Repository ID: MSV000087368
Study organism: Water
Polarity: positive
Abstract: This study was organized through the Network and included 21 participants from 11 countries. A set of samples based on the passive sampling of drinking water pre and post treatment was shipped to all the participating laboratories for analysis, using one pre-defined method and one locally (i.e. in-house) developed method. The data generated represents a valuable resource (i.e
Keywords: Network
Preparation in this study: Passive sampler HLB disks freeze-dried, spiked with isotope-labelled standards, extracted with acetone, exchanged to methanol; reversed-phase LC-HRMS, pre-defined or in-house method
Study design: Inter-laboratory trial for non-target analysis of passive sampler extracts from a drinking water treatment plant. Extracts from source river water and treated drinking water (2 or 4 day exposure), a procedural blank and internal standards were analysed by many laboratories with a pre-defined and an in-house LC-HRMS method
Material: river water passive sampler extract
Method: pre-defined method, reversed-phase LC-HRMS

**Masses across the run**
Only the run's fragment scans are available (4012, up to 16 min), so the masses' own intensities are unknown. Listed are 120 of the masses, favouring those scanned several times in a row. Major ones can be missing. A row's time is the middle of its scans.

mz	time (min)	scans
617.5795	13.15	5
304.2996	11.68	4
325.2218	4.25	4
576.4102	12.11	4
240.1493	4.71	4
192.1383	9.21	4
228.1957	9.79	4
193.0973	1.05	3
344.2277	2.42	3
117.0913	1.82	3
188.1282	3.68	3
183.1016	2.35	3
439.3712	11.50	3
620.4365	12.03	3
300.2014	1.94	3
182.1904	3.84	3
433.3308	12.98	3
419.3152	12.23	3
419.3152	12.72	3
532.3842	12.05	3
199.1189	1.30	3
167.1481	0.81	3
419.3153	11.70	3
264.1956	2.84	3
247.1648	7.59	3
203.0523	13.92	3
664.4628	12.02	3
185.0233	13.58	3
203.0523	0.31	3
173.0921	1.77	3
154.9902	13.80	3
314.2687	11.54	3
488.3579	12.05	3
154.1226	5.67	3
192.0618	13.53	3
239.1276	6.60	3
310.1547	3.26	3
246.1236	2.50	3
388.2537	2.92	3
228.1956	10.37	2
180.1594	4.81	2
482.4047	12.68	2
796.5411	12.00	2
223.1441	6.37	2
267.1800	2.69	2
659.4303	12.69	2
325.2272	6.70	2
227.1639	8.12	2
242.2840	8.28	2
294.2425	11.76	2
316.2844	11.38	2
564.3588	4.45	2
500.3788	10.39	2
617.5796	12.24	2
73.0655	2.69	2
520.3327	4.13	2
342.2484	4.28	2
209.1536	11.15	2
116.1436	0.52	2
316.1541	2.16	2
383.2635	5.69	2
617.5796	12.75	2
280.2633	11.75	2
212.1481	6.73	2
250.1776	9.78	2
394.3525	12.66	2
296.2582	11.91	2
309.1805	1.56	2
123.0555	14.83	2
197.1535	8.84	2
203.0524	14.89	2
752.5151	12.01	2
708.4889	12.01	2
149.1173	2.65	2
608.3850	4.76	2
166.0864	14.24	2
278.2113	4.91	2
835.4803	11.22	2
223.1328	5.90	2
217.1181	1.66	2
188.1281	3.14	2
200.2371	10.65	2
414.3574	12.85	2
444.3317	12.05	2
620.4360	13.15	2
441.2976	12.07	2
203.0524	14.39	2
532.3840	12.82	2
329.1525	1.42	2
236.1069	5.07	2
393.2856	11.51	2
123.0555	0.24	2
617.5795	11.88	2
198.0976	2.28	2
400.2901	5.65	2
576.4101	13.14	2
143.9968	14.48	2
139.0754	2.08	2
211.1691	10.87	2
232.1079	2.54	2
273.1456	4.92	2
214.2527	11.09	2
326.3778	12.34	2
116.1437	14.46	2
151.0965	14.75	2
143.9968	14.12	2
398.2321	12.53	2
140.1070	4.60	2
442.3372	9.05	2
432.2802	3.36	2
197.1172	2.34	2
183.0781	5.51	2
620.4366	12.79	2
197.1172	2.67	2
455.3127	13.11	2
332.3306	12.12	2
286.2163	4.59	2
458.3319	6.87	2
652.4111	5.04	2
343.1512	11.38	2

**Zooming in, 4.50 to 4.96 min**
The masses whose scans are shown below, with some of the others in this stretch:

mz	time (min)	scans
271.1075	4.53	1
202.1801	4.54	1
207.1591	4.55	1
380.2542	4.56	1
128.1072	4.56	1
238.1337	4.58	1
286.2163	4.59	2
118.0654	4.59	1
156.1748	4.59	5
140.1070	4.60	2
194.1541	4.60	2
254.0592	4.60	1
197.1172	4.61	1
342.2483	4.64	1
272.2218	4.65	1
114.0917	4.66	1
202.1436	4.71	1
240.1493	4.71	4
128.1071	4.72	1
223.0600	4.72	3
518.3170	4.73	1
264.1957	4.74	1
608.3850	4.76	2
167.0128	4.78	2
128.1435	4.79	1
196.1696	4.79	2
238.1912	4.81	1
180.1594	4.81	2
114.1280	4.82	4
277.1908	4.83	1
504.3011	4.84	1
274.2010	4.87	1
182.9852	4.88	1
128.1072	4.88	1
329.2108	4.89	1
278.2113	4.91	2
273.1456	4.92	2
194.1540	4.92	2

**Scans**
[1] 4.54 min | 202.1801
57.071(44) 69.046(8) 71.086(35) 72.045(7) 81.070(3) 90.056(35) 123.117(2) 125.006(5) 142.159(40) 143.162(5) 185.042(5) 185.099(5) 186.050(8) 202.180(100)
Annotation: Ion C11H24NO2+, likely [M+H]+ of C11H23NO2; structure open. (p = 0.96). Likely class: Carboxylic acids and derivatives.
Peak formulas, by exact mass:
- 57.071 C4H9+
- 71.086 C5H11+
- 72.045 C3H6NO+
- 81.070 C6H9+
- 90.056 C3H8NO2+
- 142.159 C9H20N+
- 202.180 precursor

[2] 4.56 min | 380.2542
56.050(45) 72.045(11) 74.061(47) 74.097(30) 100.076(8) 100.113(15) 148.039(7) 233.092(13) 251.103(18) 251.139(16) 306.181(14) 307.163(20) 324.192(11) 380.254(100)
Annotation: Best structure, with high confidence: Celiprolol, CCN(CC)C(=O)Nc1ccc(OCC(O)CNC(C)(C)C)c(C(C)=O)c1 (C20H33N3O4, [M+H]+). (p = 0.92). Likely class: Organooxygen compounds.
Peak formulas, by exact mass:
- 56.050 C3H6N+
- 72.045 C3H6NO+
- 74.061 C3H8NO+
- 74.097 C4H12N+
- 100.076 C5H10NO+ (piece *C(=O)N(CC)CC)
- 100.113 C6H14N+
- 148.039 C8H6NO2+
- 251.103 C12H15N2O4+
- 251.139 C13H19N2O3+ (piece *Oc1ccc(NC(=O)N(CC)CC)cc1C(C)=O)
- 380.254 precursor
Possible structures for C20H33N3O4 [M+H]+ (probability):
- Celiprolol, CCN(CC)C(=O)Nc1ccc(OCC(O)CNC(C)(C)C)c(C(C)=O)c1, p=0.92
- not listed, p=0.08

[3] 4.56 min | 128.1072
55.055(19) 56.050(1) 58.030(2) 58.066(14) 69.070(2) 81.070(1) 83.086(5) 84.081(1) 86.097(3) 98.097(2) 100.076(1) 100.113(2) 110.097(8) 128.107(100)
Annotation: Ion C7H14NO+, likely [M+H]+ of C7H13NO; structure open. (p = 0.88).
Peak formulas, by exact mass:
- 55.055 C4H7+
- 58.030 C2H4NO+
- 58.066 C3H8N+
- 69.070 C5H9+
- 83.086 C6H11+
- 86.097 C5H12N+
- 98.097 C6H12N+
- 100.113 C6H14N+
- 110.097 C7H12N+
- 128.107 precursor

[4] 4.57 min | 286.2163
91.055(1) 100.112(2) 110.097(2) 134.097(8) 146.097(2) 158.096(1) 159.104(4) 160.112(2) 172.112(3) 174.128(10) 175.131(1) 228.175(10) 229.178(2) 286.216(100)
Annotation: Ion C19H28NO+, likely [M+H]+ of C19H27NO; structure open. (p = 0.87).
Peak formulas, by exact mass:
- 91.055 C7H7+
- 100.112 C6H14N+
- 110.097 C7H12N+
- 134.097 C9H12N+
- 146.097 C10H12N+
- 158.096 C11H12N+
- 159.104 C11H13N+•
- 160.112 C11H14N+
- 172.112 C12H14N+
- 174.128 C12H16N+
- 228.175 C16H22N+
- 286.216 precursor

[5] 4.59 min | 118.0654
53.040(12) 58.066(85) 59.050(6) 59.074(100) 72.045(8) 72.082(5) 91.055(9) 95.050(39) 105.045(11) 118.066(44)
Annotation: The ion is C8H8N+.

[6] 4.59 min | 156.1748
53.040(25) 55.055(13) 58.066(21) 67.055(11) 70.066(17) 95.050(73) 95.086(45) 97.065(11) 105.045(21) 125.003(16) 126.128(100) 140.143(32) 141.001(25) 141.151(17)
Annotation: Ion formula probably C10H22N+. (p = 0.77).
Peak formulas, by exact mass:
- 53.040 C4H5+
- 55.055 C4H7+
- 67.055 C5H7+

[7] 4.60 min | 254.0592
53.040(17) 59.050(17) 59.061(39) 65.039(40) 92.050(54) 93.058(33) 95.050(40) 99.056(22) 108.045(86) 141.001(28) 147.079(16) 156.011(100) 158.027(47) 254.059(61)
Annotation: Ion C10H12N3O3S+, likely [M+H]+ of C10H11N3O3S; structure open. (p = 1.00). Likely class: Benzene and substituted derivatives.
Peak formulas, by exact mass:
- 53.040 C4H5+
- 59.050 C3H7O+
- 59.061 C2H7N2+
- 65.039 C5H5+
- 92.050 C6H6N+
- 93.058 C6H7N+•
- 95.050 C6H7O+
- 99.056 C4H7N2O+
- 108.045 C6H6NO+
- 141.001 C6H5O2S+
- 147.079 C8H9N3+•
- 156.011 C6H6NO2S+
- 158.027 C6H8NO2S+
- 254.059 precursor

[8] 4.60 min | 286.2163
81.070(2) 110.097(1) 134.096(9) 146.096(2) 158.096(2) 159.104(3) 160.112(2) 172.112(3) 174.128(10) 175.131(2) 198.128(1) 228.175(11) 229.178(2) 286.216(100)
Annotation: Ion C19H28NO+, likely [M+H]+ of C19H27NO; structure open. (p = 0.87).
Peak formulas, by exact mass:
- 81.070 C6H9+
- 110.097 C7H12N+
- 134.096 C9H12N+
- 146.096 C10H12N+
- 158.096 C11H12N+
- 159.104 C11H13N+•
- 160.112 C11H14N+
- 172.112 C12H14N+
- 174.128 C12H16N+
- 198.128 C14H16N+
- 228.175 C16H22N+
- 286.216 precursor

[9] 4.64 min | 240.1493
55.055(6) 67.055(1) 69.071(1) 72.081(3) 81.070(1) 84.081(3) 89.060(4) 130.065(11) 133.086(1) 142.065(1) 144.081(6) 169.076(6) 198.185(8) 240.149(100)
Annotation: The ion is C15H18N3+. A better scan would help confirm this. (p = 0.94).
Peak formulas, by exact mass:
- 55.055 C4H7+
- 67.055 C5H7+
- 69.071 C5H9+
- 72.081 C4H10N+
- 81.070 C6H9+
- 84.081 C5H10N+
- 130.065 C9H8N+
- 142.065 C10H8N+
- 144.081 C10H10N+
- 169.076 C11H9N2+
- 240.149 precursor

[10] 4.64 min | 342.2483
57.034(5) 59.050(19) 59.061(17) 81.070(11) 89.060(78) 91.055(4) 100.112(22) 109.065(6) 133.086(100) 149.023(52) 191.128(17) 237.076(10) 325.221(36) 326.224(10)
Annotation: Small ions: 133.086 C6H13O3+, 109.065 C7H9O+, 100.112 C6H14N+, 89.060 C4H9O2+, 81.070 C6H9+. Possible markers: 133.086 (polyethylene glycol unit), 89.060 (polyethylene glycol unit).

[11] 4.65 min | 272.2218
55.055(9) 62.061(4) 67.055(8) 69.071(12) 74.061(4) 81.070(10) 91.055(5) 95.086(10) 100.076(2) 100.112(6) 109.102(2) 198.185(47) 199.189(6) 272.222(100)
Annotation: The ion is C15H30NO3+. (p = 0.99).
Peak formulas, by exact mass:
- 55.055 C4H7+
- 62.061 C2H8NO+
- 67.055 C5H7+
- 69.071 C5H9+
- 74.061 C3H8NO+
- 81.070 C6H9+
- 91.055 C7H7+
- 95.086 C7H11+
- 100.076 C5H10NO+
- 100.112 C6H14N+
- 109.102 C8H13+
- 198.185 C12H24NO+
- 272.222 precursor

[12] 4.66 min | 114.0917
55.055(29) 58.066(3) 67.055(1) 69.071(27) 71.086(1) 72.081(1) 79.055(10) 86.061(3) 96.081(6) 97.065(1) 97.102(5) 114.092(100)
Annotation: [M+H]+ of C6H11NO; best candidate, uncertain: Caprolactam, OC1=NCCCCC1. (p = 0.54).
Peak formulas, by exact mass:
- 55.055 C4H7+
- 58.066 C3H8N+
- 67.055 C5H7+
- 69.071 C5H9+
- 79.055 C6H7+
- 86.061 C4H8NO+
- 96.081 C6H10N+
- 114.092 precursor
Possible structures for C6H11NO [M+H]+ (probability):
- Caprolactam, OC1=NCCCCC1, p=0.54
- Cyclohexanone oxime, ON=C1CCCCC1, p=0.07
- not listed, p=0.39

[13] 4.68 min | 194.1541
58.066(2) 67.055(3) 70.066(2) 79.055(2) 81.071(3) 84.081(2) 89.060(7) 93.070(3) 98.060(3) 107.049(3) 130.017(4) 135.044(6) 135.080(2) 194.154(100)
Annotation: Ion formula probably C12H20NO+. The call may need more than this one scan. (p = 0.83).
Peak formulas, by exact mass:
- 58.066 C3H8N+
- 67.055 C5H7+
- 70.066 C4H8N+
- 79.055 C6H7+
- 81.071 C6H9+
- 84.081 C5H10N+
- 93.070 C7H9+
- 98.060 C5H8NO+
- 107.049 C7H7O+
- 135.080 C9H11O+
- 194.154 precursor
Possible structures for C12H19NO [M+H]+ (probability):
- 1-azatricyclo[7.3.1.05,13]tridecan-2-one, O=C1CCC2CCCC3CCCN1C32, p=0.12
- not listed, p=0.88

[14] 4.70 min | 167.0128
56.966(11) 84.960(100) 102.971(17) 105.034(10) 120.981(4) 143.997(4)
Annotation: Likely inorganic or metal-containing ion. (p = 0.80)

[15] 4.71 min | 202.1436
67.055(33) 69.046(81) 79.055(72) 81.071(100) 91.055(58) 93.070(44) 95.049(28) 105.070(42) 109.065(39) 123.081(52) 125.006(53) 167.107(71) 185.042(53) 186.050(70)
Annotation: Ion C10H20NO3+, likely [M+NH4]+ of C10H16O3; structure open. (p = 0.97).
Peak formulas, by exact mass:
- 67.055 C5H7+
- 79.055 C6H7+
- 81.071 C6H9+
- 91.055 C7H7+
- 93.070 C7H9+
- 95.049 C6H7O+
- 105.070 C8H9+
- 109.065 C7H9O+
- 123.081 C8H11O+
- 167.107 C10H15O2+

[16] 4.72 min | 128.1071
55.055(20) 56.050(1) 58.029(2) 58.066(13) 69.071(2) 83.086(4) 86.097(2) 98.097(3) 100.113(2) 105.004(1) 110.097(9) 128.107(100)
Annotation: Ion C7H14NO+, likely [M+H]+ of C7H13NO; structure open. (p = 0.88).
Peak formulas, by exact mass:
- 55.055 C4H7+
- 58.029 C2H4NO+
- 58.066 C3H8N+
- 69.071 C5H9+
- 83.086 C6H11+
- 86.097 C5H12N+
- 98.097 C6H12N+
- 100.113 C6H14N+
- 110.097 C7H12N+
- 128.107 precursor
Possible structures for C7H13NO [M+H]+ (probability):
- azepane-1-carbaldehyde, O=CN1CCCCCC1, p=0.07
- azocan-2-one, O=C1CCCCCCN1, p=0.03
- not listed, p=0.90

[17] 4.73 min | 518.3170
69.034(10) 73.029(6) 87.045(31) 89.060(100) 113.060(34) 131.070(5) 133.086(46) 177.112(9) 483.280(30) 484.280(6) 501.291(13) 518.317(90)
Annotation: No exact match. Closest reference: undecaethylene glycol, OCCOCCOCCOCCOCCOCCOCCOCCOCCOCCOCCO ([M+NH4]+ 520.3328), shifted by -2.0157 (-H2). That gives C22H44O12 ([M+NH4]+). The scaffold is a hypothesis.
Peak formulas, by exact mass:
- 87.045 C4H7O2+
- 89.060 C4H9O2+
- 131.070 C6H11O3+
- 133.086 C6H13O3+
- 177.112 C8H17O4+
- 501.291 C22H45O12+
- 518.317 precursor

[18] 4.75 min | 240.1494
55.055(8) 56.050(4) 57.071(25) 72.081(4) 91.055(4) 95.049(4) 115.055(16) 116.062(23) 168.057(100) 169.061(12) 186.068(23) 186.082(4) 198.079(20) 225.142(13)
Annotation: The ion is C15H18N3+. A better scan would help confirm this. Some main peaks are unassigned, so the spectrum may be mixed.

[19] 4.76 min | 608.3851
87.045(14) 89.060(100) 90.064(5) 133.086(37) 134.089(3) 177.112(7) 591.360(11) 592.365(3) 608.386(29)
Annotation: Formula C26H54O14, ion [M+NH4]+. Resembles HO-PEG13-OH (OCCOCCOCCOCCOCCOCCOCCOCCOCCOCCOCCOCCOCCO) but not peak for peak; possibly an isomer.
Peak formulas, by exact mass:
- 87.045 C4H7O2+
- 89.060 C4H9O2+
- 133.086 C6H13O3+
- 177.112 C8H17O4+
- 608.386 precursor

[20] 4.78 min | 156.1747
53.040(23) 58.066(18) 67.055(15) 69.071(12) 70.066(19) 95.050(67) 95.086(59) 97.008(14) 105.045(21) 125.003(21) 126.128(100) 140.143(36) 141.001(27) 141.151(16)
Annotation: Ion formula probably C10H22N+. (p = 0.77).
Peak formulas, by exact mass:
- 53.040 C4H5+
- 67.055 C5H7+
- 69.071 C5H9+

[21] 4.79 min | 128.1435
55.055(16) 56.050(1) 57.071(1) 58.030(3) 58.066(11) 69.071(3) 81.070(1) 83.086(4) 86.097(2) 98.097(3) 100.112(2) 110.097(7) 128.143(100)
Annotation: Ion C8H18N+, likely [M+H]+ of C8H17N; structure open. (p = 0.85).
Peak formulas, by exact mass:
- 55.055 C4H7+
- 56.050 C3H6N+
- 57.071 C4H9+
- 58.066 C3H8N+
- 69.071 C5H9+
- 83.086 C6H11+
- 86.097 C5H12N+
- 98.097 C6H12N+
- 100.112 C6H14N+
- 128.143 precursor
Possible structures for C8H17N [M+H]+ (probability):
- N-ethylhex-2-en-1-amine, CCCC=CCNCC, p=0.21
- N-Ethyl-hexahydro-1H-azepine, CCN1CCCCCC1, p=0.05
- N-Ethylcyclohexylamine, CCNC1CCCCC1, p=0.03
- not listed, p=0.71

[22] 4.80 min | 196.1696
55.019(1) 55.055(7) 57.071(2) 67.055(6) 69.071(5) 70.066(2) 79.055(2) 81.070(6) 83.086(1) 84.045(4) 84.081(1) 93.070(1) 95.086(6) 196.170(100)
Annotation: Ion C12H22NO+, likely [M+H]+ of C12H21NO; structure open. (p = 0.75).
Peak formulas, by exact mass:
- 55.019 C3H3O+
- 55.055 C4H7+
- 57.071 C4H9+
- 67.055 C5H7+
- 69.071 C5H9+
- 70.066 C4H8N+
- 79.055 C6H7+
- 81.070 C6H9+
- 83.086 C6H11+
- 84.045 C4H6NO+
- 84.081 C5H10N+
- 93.070 C7H9+
- 95.086 C7H11+
- 196.170 precursor
Possible structures for C12H21NO [M+H]+ (probability):
- 5-[(E)-oct-1-enyl]pyrrolidin-2-one, CCCCCCC=CC1CCC(=O)N1, p=0.17
- not listed, p=0.83

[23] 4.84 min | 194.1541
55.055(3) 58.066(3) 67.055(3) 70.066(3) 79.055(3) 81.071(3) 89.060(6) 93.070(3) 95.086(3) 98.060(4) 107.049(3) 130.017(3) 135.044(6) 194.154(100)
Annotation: Ion formula probably C12H20NO+. This ion alone may not settle the call. (p = 0.78).
Peak formulas, by exact mass:
- 55.055 C4H7+
- 58.066 C3H8N+
- 67.055 C5H7+
- 70.066 C4H8N+
- 79.055 C6H7+
- 81.071 C6H9+
- 93.070 C7H9+
- 95.086 C7H11+
- 98.060 C5H8NO+
- 107.049 C7H7O+
- 194.154 precursor

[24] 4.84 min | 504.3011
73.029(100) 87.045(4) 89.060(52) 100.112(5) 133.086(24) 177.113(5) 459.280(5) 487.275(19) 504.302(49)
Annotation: Ion C21H46NO12+, likely [M+NH4]+ of C21H42O12; structure open. (p = 0.92). Likely class: Carboxylic acids and derivatives.
Peak formulas, by exact mass:
- 73.029 C3H5O2+
- 89.060 C4H9O2+
- 133.086 C6H13O3+
- 177.113 C8H17O4+
- 459.280 C20H43O11+
- 487.275 C21H43O12+
- 504.302 precursor

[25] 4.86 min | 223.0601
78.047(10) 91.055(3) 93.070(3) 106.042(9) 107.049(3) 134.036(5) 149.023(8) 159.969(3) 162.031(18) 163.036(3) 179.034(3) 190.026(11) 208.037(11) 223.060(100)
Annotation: Likely Isofraxidin, COc1cc2ccc(=O)oc2c(OC)c1O or a close isomer (C11H10O5, [M+H]+). (p = 0.82).
Peak formulas, by exact mass:
- 78.047 C6H6+•
- 91.055 C7H7+
- 93.070 C7H9+
- 106.042 C7H6O+•
- 107.049 C7H7O+
- 134.036 C8H6O2+•
- 149.023 C8H5O3+
- 162.031 C9H6O3+•
- 179.034 C9H7O4+
- 190.026 C10H6O4+•
- 208.037 C10H8O5+•
- 223.060 precursor
Possible structures for C11H10O5 [M+H]+ (probability):
- Isofraxidin, COc1cc2ccc(=O)oc2c(OC)c1O, p=0.48
- Fraxidin, COc1cc2ccc(=O)oc2c(O)c1OC, p=0.07
- not listed, p=0.45

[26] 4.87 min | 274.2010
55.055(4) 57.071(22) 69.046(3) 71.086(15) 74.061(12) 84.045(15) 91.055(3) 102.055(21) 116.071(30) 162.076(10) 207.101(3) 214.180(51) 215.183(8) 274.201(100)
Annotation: Ion C14H28NO4+, likely [M+H]+ of C14H27NO4; structure open. (p = 0.86).
Peak formulas, by exact mass:
- 55.055 C4H7+
- 57.071 C4H9+
- 71.086 C5H11+
- 74.061 C3H8NO+
- 84.045 C4H6NO+
- 91.055 C7H7+
- 102.055 C4H8NO2+
- 116.071 C5H10NO2+
- 162.076 C6H12NO4+
- 214.180 C12H24NO2+
- 274.201 precursor

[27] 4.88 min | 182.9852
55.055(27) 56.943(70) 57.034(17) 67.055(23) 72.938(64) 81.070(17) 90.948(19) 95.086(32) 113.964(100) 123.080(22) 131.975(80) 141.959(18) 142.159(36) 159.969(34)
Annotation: No annotation.

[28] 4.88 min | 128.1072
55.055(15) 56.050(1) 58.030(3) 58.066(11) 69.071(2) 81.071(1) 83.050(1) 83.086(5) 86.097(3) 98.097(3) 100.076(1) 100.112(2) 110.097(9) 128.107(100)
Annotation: Ion C7H14NO+, likely [M+H]+ of C7H13NO; structure open. (p = 0.88).
Peak formulas, by exact mass:
- 55.055 C4H7+
- 56.050 C3H6N+
- 58.030 C2H4NO+
- 58.066 C3H8N+
- 69.071 C5H9+
- 81.071 C6H9+
- 83.086 C6H11+
- 86.097 C5H12N+
- 98.097 C6H12N+
- 100.112 C6H14N+
- 110.097 C7H12N+
- 128.107 precursor
Possible structures for C7H13NO [M+H]+ (probability):
- azepane-1-carbaldehyde, O=CN1CCCCCC1, p=0.07
- azocan-2-one, O=C1CCCCCCN1, p=0.03
- not listed, p=0.90

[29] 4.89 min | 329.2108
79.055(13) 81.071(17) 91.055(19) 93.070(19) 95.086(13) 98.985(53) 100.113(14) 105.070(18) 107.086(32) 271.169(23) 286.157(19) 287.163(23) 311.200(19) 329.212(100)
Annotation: Ion C21H29O3+, likely [M+H]+ of C21H28O3; structure open. (p = 0.74). Likely class: Benzopyrans.
Peak formulas, by exact mass:
- 79.055 C6H7+
- 81.071 C6H9+
- 91.055 C7H7+
- 93.070 C7H9+
- 95.086 C7H11+
- 105.070 C8H9+
- 107.086 C8H11+
- 286.157 C18H22O3+•
- 329.212 precursor
Possible structures for C21H28O3 [M+H]+ (probability):
- CCCCCc1cc(O)c2c(c1)OC(C)(C)C1=C2CC(C)CC1=O, p=0.11
- CCCCCc1cc(O)c2c(c1)OC(C)(C)C1=C2C(=O)C(C)CC1, p=0.05
- not listed, p=0.84

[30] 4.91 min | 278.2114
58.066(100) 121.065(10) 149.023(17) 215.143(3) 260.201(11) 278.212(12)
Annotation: Best structure, with high confidence: Venlafaxine, COc1ccc(C(CN(C)C)C2(O)CCCCC2)cc1 (C17H27NO2, [M+H]+). (p = 0.94). Likely class: Phenol ethers.
Peak formulas, by exact mass:
- 58.066 C3H8N+ dimethyliminium
- 121.065 C8H9O+
- 260.201 C17H26NO+
- 278.212 precursor
Possible structures for C17H27NO2 [M+H]+ (probability):
- Venlafaxine, COc1ccc(C(CN(C)C)C2(O)CCCCC2)cc1, p=0.94
- not listed, p=0.06

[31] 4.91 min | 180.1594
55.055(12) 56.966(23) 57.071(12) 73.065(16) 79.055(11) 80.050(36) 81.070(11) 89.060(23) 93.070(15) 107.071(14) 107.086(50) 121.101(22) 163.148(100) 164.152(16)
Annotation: The ion is C8H22NO3+. A better scan would help confirm this.

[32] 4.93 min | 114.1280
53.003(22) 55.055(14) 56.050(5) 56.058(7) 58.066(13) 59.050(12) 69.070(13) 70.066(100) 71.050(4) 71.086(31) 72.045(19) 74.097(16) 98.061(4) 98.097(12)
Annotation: Ion formula probably C7H16N+. (p = 0.67).
Peak formulas, by exact mass:
- 55.055 C4H7+
- 56.050 C3H6N+
- 58.066 C3H8N+
- 69.070 C5H9+
- 70.066 C4H8N+
- 71.086 C5H11+
- 74.097 C4H12N+
- 98.097 C6H12N+

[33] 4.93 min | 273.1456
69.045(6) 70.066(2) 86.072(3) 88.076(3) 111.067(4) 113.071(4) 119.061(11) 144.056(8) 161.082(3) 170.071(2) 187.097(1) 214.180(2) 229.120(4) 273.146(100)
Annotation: Likely 6-morpholin-4-yl-2-N-phenyl-1,3,5-triazine-2,4-diamine, Nc1nc(Nc2ccccc2)nc(N2CCOCC2)n1 (C13H16N6O, [M+H]+). (p = 0.74). Likely class: Triazines.
Peak formulas, by exact mass:
- 69.045 C3H5N2+
- 70.066 C4H8N+
- 86.072 C3H8N3+
- 88.076 C4H10NO+ (piece *N1CCOCC1)
- 111.067 C4H7N4+
- 113.071 C5H9N2O+
- 119.061 C7H7N2+
- 144.056 C8H6N3+
- 161.082 C8H9N4+
- 170.071 C10H8N3+
- 187.097 C10H11N4+
- 229.120 C11H13N6+
- 273.146 precursor
Possible structures for C13H16N6O [M+H]+ (probability):
- 6-morpholin-4-yl-2-N-phenyl-1,3,5-triazine-2,4-diamine, Nc1nc(Nc2ccccc2)nc(N2CCOCC2)n1, p=0.74
- not listed, p=0.26

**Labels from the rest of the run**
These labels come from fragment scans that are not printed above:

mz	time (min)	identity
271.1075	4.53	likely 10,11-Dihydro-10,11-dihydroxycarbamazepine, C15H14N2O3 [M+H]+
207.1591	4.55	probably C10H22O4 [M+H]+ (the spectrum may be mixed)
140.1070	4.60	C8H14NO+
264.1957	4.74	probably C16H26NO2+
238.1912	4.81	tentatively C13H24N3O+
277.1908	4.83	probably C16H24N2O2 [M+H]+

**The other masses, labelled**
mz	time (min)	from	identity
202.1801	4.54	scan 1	probably C11H23NO2 [M+H]+
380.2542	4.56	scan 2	Celiprolol, C20H33N3O4 [M+H]+
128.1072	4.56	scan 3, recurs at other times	probably C7H13NO [M+H]+ (perhaps background, or a peak's tail)
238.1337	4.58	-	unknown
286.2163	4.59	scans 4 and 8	probably C19H27NO [M+H]+
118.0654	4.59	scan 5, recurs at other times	probably C8H8N+ (perhaps background, or a peak's tail)
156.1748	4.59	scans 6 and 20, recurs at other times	tentatively C10H22N+ (perhaps background, or a peak's tail)
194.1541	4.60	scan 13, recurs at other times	tentatively C12H20NO+ (perhaps background, or a peak's tail)
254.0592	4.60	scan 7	probably C10H11N3O3S [M+H]+
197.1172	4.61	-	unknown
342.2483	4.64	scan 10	unknown
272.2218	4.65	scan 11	C15H30NO3+
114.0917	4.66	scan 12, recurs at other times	tentatively Caprolactam, C6H11NO [M+H]+, usually a lab contaminant (perhaps background, or a peak's tail)
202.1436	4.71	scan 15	probably C10H16O3 [M+NH4]+
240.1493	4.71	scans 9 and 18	probably C15H18N3+
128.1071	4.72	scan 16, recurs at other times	probably C7H13NO [M+H]+ (perhaps background, or a peak's tail)
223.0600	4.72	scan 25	likely Isofraxidin or an isomer, C11H10O5 [M+H]+
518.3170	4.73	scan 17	probably C22H44O12 [M+NH4]+, in a PEG-type series, so probably a contaminant
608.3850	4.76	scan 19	tentatively HO-PEG13-OH or an isomer, C26H54O14 [M+NH4]+, usually a lab contaminant
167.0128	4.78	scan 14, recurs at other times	probably an inorganic or metal-containing ion (perhaps background, or a peak's tail)
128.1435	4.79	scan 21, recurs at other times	probably C8H17N [M+H]+ (perhaps background, or a peak's tail)
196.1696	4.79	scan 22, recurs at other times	probably C12H21NO [M+H]+ (perhaps background, or a peak's tail)
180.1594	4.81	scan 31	probably C8H22NO3+
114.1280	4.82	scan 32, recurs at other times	tentatively C7H16N+ (perhaps background, or a peak's tail)
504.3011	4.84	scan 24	probably C21H42O12 [M+NH4]+, in a PEG-type series, so probably a contaminant
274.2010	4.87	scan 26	probably C14H27NO4 [M+H]+
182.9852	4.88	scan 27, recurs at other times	unknown (perhaps background, or a peak's tail)
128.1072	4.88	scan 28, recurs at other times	probably C7H13NO [M+H]+ (perhaps background, or a peak's tail)
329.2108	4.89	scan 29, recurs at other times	probably C21H28O3 [M+H]+ (perhaps background, or a peak's tail)
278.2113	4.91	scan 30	Venlafaxine, C17H27NO2 [M+H]+
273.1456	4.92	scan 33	likely 6-morpholin-4-yl-2-N-phenyl-1,3,5-triazine-2,4-diamine, C13H16N6O [M+H]+
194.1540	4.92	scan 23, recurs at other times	tentatively C12H20NO+ (perhaps background, or a peak's tail)